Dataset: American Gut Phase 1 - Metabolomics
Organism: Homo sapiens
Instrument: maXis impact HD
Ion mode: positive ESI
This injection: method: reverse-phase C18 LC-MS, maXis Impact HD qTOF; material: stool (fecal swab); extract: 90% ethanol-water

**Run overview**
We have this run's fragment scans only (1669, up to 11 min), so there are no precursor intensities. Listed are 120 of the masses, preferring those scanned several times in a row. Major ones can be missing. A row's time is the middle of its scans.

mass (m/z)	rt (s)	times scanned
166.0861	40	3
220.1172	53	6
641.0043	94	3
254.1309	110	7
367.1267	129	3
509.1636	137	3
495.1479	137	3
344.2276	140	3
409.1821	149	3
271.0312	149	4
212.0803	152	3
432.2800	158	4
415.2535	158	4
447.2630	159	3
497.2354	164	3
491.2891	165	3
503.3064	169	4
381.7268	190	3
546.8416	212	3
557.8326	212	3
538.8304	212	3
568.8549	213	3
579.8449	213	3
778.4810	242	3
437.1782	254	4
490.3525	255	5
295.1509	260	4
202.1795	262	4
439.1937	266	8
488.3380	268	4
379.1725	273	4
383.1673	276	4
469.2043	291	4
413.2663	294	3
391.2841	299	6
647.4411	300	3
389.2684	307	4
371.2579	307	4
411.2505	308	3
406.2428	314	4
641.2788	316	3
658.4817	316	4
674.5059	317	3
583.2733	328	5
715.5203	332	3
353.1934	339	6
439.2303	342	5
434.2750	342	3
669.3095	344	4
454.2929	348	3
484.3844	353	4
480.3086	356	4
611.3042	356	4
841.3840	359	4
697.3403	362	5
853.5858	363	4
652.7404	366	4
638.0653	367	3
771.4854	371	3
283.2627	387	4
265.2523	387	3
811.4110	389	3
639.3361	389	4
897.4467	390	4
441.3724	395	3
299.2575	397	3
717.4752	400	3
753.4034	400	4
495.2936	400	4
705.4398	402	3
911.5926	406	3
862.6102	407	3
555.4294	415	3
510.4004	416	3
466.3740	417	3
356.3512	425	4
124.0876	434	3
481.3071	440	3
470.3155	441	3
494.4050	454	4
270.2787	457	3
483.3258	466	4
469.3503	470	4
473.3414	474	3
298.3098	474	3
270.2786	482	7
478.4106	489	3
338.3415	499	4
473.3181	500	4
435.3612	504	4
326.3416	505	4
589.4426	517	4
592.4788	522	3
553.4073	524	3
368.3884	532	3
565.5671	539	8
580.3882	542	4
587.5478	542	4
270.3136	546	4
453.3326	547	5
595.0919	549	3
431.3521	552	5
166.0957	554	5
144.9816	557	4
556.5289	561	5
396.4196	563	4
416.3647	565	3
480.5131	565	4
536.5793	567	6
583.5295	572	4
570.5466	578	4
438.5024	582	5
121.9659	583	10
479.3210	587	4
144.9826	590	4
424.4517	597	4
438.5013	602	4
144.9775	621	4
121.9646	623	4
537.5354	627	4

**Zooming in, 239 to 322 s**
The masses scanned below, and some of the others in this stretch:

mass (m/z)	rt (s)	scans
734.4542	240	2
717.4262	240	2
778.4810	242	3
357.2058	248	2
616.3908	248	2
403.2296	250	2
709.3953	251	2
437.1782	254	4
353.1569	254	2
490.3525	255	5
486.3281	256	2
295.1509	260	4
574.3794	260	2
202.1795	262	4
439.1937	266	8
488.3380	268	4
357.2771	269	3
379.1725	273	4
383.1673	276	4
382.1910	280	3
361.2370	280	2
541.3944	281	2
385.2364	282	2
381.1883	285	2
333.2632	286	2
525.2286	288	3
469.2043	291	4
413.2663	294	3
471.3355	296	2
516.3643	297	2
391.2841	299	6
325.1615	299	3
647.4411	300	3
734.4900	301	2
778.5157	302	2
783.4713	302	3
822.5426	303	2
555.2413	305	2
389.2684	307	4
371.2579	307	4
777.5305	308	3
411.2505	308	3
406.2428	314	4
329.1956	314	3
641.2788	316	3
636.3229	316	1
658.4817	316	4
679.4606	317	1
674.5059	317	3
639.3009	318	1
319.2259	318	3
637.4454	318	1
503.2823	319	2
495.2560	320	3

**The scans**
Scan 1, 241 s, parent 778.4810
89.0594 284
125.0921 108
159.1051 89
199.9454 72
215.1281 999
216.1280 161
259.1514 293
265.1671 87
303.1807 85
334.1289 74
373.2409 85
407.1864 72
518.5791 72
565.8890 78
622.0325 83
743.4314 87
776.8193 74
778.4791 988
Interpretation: Likely formula C35H68O17 ([M+NH4]+, ion C35H72NO17+). A better scan would help confirm this. (p = 0.88).
Candidates for C35H68O17 [M+NH4]+, with the chance of each:
- O=C(O)CCCCCCCC(=O)OCCOCCOCCOCCOCCOCCOCCOCCOCCOCCOCCOCCOCCO (in silico): 0.17
- other: 0.83
Peak formulas, by exact mass:
- m/z 89.0594 C4H9O2+
- m/z 215.1281 C11H19O4+
- m/z 303.1807 C15H27O6+
- m/z 334.1289 C17H20NO6+
- m/z 407.1864 C25H27O5+
- m/z 778.4791 C35H72NO17+ precursor

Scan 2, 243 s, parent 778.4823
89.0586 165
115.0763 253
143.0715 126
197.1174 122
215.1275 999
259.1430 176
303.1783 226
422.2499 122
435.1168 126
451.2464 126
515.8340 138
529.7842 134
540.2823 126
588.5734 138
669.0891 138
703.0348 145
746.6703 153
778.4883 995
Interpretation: By mass alone: 89.0586 C4H9O2+.

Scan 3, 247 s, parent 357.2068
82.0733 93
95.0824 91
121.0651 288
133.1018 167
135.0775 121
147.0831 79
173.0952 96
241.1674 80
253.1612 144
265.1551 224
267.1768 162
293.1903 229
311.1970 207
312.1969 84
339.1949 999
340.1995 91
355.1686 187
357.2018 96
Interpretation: Likely formula C22H28O4 ([M+H]+, ion C22H29O4+). (p = 0.81).
Candidates for C22H28O4 [M+H]+, with the chance of each:
- CC1CC2C3CCC4=CC(=O)C=CC4(C)C34OC4CC2(C)C1C(=O)CO: 0.38
- CC12CCC3C4CCC(=O)C=C4C(CO)CC3C1CCC21C=CC(=O)O1: 0.03
- other: 0.59
Peak formulas, by exact mass:
- m/z 121.0651 C8H9O+
- m/z 173.0952 C12H13O+
- m/z 293.1903 C21H25O+ (loss of CH2O2 + H2O)
- m/z 339.1949 C22H27O3+ (loss of H2O)
- m/z 357.2018 C22H29O4+ precursor

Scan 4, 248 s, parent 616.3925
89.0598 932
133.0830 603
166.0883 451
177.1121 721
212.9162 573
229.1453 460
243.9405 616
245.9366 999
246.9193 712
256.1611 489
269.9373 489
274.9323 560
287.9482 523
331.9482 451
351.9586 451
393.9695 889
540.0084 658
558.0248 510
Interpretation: Best ion formula, uncertain: C28H58NO13+. A better scan would help confirm this. Some main peaks are unassigned, so the spectrum may be mixed.

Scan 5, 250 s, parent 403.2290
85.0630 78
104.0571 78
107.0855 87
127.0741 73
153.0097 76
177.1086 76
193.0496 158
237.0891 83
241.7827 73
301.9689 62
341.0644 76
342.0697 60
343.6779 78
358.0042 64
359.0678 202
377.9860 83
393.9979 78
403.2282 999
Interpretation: Best ion formula, uncertain: C24H35O3S+. A better scan would help confirm this.

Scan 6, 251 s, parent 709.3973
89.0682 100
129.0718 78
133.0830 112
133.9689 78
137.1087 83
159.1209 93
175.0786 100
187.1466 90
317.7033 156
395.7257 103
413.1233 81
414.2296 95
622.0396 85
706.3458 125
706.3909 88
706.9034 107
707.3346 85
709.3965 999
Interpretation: Best ion formula, uncertain: C32H62NaO15+. Another ion of the same compound would help confirm this.

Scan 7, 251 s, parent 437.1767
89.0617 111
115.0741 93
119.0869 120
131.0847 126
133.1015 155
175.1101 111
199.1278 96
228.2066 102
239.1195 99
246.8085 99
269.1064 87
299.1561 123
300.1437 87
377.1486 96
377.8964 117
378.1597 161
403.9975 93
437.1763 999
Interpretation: Best ion formula, uncertain: C20H30NaO9+. A better scan would help confirm this.

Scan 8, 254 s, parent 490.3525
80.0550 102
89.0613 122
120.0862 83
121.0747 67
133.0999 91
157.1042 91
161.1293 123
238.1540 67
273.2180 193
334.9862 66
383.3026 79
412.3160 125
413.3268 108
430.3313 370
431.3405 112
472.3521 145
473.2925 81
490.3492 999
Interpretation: Best ion formula, uncertain: C29H48NO5+.

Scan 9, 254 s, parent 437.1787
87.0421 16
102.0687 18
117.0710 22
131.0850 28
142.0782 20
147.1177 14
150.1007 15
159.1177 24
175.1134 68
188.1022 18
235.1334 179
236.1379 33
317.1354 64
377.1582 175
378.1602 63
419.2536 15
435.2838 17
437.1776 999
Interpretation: Best ion formula, uncertain: C20H30NaO9+. (p = 0.83).
Peak formulas, by exact mass:
- m/z 131.0850 C10H11+
- m/z 142.0782 C11H10+•
- m/z 235.1334 C14H19O3+
- m/z 317.1354 C16H22NaO5+
- m/z 437.1776 C20H30NaO9+ precursor

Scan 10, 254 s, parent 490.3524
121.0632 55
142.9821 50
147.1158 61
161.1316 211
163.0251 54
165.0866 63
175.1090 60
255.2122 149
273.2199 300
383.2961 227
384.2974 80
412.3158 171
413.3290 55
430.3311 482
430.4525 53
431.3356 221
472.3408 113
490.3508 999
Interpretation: Likely formula C29H47NO5 ([M+H]+, ion C29H48NO5+). (p = 0.89).
Candidates for C29H47NO5 [M+H]+, with the chance of each:
- CC(=O)OC1CC(CO)CNC12OC1CC3C4CCC5CC(O)CCC5(C)C4CCC3(C)C1C2C (in silico): 0.15
- CC(=O)OC1CCC2(C)C(CCC3C2CCC2(C)C3CC3OC4(NCC(CO)CC4O)C(C)C32)C1 (in silico): 0.03
- other: 0.82
Peak formulas, by exact mass:
- m/z 147.1158 C11H15+
- m/z 161.1316 C12H17+
- m/z 163.0251 C8H5NO3+•
- m/z 273.2199 C19H29O+
- m/z 413.3290 C27H43NO2+•
- m/z 430.3311 C27H44NO3+ (loss of C2H4O2)
- m/z 472.3408 C29H46NO4+ (loss of H2O)
- m/z 490.3508 C29H48NO5+ precursor

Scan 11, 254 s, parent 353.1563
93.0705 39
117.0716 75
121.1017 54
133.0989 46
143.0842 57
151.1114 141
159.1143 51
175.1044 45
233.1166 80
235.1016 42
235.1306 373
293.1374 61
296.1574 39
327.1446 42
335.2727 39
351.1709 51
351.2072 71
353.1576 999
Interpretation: Best ion formula, uncertain: C16H26NaO7+. (p = 0.68).
Peak formulas, by exact mass:
- m/z 93.0705 C7H9+
- m/z 121.1017 C9H13+
- m/z 151.1114 C10H15O+
- m/z 233.1166 C14H17O3+
- m/z 235.1306 C12H20NaO3+
- m/z 293.1374 C16H21O5+
- m/z 353.1576 C16H26NaO7+ precursor

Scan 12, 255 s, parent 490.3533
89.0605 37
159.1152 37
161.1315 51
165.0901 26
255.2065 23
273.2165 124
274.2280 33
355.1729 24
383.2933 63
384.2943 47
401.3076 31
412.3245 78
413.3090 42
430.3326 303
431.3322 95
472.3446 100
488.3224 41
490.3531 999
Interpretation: The ion is C29H48NO5+. A better scan would help confirm this.

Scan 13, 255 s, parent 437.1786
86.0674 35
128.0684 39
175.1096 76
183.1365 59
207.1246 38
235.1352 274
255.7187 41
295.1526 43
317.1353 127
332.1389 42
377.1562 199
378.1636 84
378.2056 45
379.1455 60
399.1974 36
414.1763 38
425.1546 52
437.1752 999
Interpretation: Best ion formula, uncertain: C20H30NaO9+. A better scan would help confirm this.

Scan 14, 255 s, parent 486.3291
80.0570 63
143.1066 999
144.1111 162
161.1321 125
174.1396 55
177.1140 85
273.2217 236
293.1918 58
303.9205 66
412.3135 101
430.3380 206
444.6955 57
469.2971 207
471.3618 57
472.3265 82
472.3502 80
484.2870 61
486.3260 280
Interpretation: Likely formula C22H44O10 ([M+NH4]+, ion C22H48NO10+). A better scan would help confirm this. (p = 0.83).
Candidates for C22H44O10 [M+NH4]+, with the chance of each:
- CCCCCC(=O)OCCOCCOCCOCCOCCOCCOCCOCCO: 0.37
- other: 0.63
Peak formulas, by exact mass:
- m/z 143.1066 C8H15O2+
- m/z 161.1321 C12H17+
- m/z 469.2971 C22H45O10+ (loss of NH3)
- m/z 486.3260 C22H48NO10+ precursor

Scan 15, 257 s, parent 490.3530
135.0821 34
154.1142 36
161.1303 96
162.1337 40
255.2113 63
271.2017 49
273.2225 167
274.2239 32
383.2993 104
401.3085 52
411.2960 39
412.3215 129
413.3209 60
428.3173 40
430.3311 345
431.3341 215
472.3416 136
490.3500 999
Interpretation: Best ion formula, uncertain: C29H48NO5+. A better scan would help confirm this. (p = 0.90).
Peak formulas, by exact mass:
- m/z 255.2113 C19H27+
- m/z 401.3085 C29H39N+•
- m/z 411.2960 C23H41NO5+•
- m/z 412.3215 C27H42NO2+ (loss of C2H6O3)
- m/z 428.3173 C27H42NO3+ (loss of C2H6O2)
- m/z 430.3311 C27H44NO3+ (loss of C2H4O2)
- m/z 472.3416 C29H46NO4+ (loss of H2O)
- m/z 490.3500 C29H48NO5+ precursor

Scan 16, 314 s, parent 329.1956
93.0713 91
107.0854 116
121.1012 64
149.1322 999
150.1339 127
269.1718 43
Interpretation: Likely formula C17H28O6 ([M+H]+, ion C17H29O6+). (p = 0.89).
Peak formulas, by exact mass:
- m/z 107.0854 C8H11+
- m/z 121.1012 C9H13+
- m/z 149.1322 C11H17+

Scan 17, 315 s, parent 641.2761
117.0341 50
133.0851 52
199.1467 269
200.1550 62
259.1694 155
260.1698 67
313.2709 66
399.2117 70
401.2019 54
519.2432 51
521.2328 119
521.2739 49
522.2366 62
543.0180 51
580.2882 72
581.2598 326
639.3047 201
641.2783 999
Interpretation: Best ion formula, uncertain: C29H46NaO14+. A better scan would help confirm this. (p = 0.70).
Peak formulas, by exact mass:
- m/z 117.0341 C8H5O+
- m/z 199.1467 C15H19+
- m/z 200.1550 C15H20+•
- m/z 259.1694 C17H23O2+
- m/z 399.2117 C22H32NaO5+
- m/z 401.2019 C16H33O11+
- m/z 521.2328 C25H38NaO10+
- m/z 581.2598 C29H41O12+
- m/z 641.2783 C29H46NaO14+ precursor

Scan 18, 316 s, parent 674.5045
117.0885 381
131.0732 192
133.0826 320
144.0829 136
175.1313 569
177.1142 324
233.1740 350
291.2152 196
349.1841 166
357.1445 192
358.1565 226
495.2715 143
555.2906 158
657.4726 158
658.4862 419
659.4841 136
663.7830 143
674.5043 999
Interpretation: Best ion formula, uncertain: C33H72NO12+. A better scan would help confirm this.

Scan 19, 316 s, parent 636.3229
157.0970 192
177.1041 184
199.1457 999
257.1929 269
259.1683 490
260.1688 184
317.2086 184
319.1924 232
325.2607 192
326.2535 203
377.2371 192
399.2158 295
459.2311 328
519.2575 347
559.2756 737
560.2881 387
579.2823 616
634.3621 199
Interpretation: Best ion formula, uncertain: C29H50NO14+. Another ion of the same compound would help confirm this.

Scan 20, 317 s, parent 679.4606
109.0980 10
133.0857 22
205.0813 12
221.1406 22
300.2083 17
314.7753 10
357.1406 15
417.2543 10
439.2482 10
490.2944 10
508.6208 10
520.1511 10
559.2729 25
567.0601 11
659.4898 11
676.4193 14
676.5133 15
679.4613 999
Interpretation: Best ion formula, uncertain: C33H68NaO12+. Another ion of the same compound would help confirm this.

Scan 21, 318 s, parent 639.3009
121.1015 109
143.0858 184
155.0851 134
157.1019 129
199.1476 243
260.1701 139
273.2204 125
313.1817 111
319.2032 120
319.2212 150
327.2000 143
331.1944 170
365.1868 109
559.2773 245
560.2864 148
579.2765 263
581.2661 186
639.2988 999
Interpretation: Best ion formula, uncertain: C30H48NaO13+. A better scan would help confirm this.

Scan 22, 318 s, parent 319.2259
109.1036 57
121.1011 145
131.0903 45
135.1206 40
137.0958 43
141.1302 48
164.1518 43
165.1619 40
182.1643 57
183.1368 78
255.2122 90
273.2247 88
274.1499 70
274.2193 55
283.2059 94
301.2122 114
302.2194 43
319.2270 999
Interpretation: The ion is C20H31O3+.

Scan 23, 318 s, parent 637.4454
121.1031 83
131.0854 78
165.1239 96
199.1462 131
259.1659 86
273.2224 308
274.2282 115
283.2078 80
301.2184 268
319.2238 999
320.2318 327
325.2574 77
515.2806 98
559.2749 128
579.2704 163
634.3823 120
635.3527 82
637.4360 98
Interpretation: Best ion formula, uncertain: C40H61O6+. A better scan would help confirm this.

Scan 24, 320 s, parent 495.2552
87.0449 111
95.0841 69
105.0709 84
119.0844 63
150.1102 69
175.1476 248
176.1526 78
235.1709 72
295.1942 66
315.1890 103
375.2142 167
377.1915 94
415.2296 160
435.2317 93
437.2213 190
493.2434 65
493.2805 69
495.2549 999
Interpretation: Best ion formula, uncertain: C24H40NaO9+. A better scan would help confirm this.

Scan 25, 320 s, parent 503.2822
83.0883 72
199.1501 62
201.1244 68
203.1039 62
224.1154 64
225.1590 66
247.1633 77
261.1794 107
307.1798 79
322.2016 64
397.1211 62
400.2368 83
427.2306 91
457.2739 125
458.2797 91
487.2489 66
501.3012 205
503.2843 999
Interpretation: Precursor loses CH2O2 to 457.2739.

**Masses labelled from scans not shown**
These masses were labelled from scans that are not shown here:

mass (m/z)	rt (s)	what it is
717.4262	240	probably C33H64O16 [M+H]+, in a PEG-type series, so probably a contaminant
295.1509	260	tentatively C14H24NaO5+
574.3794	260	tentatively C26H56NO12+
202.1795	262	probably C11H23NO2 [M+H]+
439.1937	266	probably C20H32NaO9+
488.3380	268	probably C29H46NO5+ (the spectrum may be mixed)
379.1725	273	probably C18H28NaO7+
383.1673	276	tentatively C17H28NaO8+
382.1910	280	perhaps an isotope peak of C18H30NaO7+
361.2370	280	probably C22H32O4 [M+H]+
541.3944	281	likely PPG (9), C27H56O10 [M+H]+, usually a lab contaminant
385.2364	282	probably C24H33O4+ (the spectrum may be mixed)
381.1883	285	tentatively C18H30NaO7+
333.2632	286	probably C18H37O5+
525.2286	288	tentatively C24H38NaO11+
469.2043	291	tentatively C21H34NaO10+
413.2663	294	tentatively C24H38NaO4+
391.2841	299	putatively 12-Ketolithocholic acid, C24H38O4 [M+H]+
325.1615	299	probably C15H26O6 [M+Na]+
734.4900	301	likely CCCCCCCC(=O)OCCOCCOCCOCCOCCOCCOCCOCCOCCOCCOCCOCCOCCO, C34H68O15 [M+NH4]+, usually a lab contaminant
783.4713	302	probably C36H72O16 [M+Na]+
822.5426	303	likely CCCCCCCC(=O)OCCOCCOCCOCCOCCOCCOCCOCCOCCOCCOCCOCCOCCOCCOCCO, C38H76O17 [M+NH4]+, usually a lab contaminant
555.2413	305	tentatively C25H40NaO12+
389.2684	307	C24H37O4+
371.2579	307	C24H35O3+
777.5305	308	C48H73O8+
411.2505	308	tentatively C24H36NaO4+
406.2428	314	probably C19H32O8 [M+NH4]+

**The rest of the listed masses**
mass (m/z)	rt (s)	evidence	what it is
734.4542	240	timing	probably [M+NH4]+ of the molecule that gives 717.4262 (C33H64O16), in a PEG-type series, so probably a contaminant
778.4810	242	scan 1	probably C35H68O17 [M+NH4]+, in a PEG-type series, so probably a contaminant
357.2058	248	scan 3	probably C22H28O4 [M+H]+
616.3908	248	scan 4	tentatively C28H58NO13+ (the spectrum may be mixed)
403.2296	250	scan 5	tentatively C24H35O3S+
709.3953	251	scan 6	tentatively C32H62NaO15+
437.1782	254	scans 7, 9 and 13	tentatively C20H30NaO9+
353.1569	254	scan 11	tentatively C16H26NaO7+
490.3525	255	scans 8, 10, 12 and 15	probably C29H47NO5 [M+H]+
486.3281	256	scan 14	probably C22H44O10 [M+NH4]+
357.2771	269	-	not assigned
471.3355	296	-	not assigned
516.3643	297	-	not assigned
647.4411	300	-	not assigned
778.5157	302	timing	probably [M+NH4]+ of the molecule that gives 783.4713 (C36H72O16)
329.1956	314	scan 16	probably C17H28O6 [M+H]+
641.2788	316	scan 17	tentatively C29H46NaO14+
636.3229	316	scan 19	tentatively C29H50NO14+
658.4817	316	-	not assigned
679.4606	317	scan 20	tentatively C33H68NaO12+
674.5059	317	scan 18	tentatively C33H72NO12+
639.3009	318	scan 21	tentatively C30H48NaO13+
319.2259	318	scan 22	probably C20H31O3+
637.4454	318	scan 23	tentatively C40H61O6+
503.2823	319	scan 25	not assigned
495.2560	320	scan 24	tentatively C24H40NaO9+

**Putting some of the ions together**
- At 240 s, 2 masses probably come from one molecule, C33H64O16, in a PEG-type series, so probably a contaminant: 717.4262 [M+H]+ and 734.4542 [M+NH4]+.
- At 302 s, 2 masses probably come from one molecule, C36H72O16: 783.4713 [M+Na]+ and 778.5157 [M+NH4]+.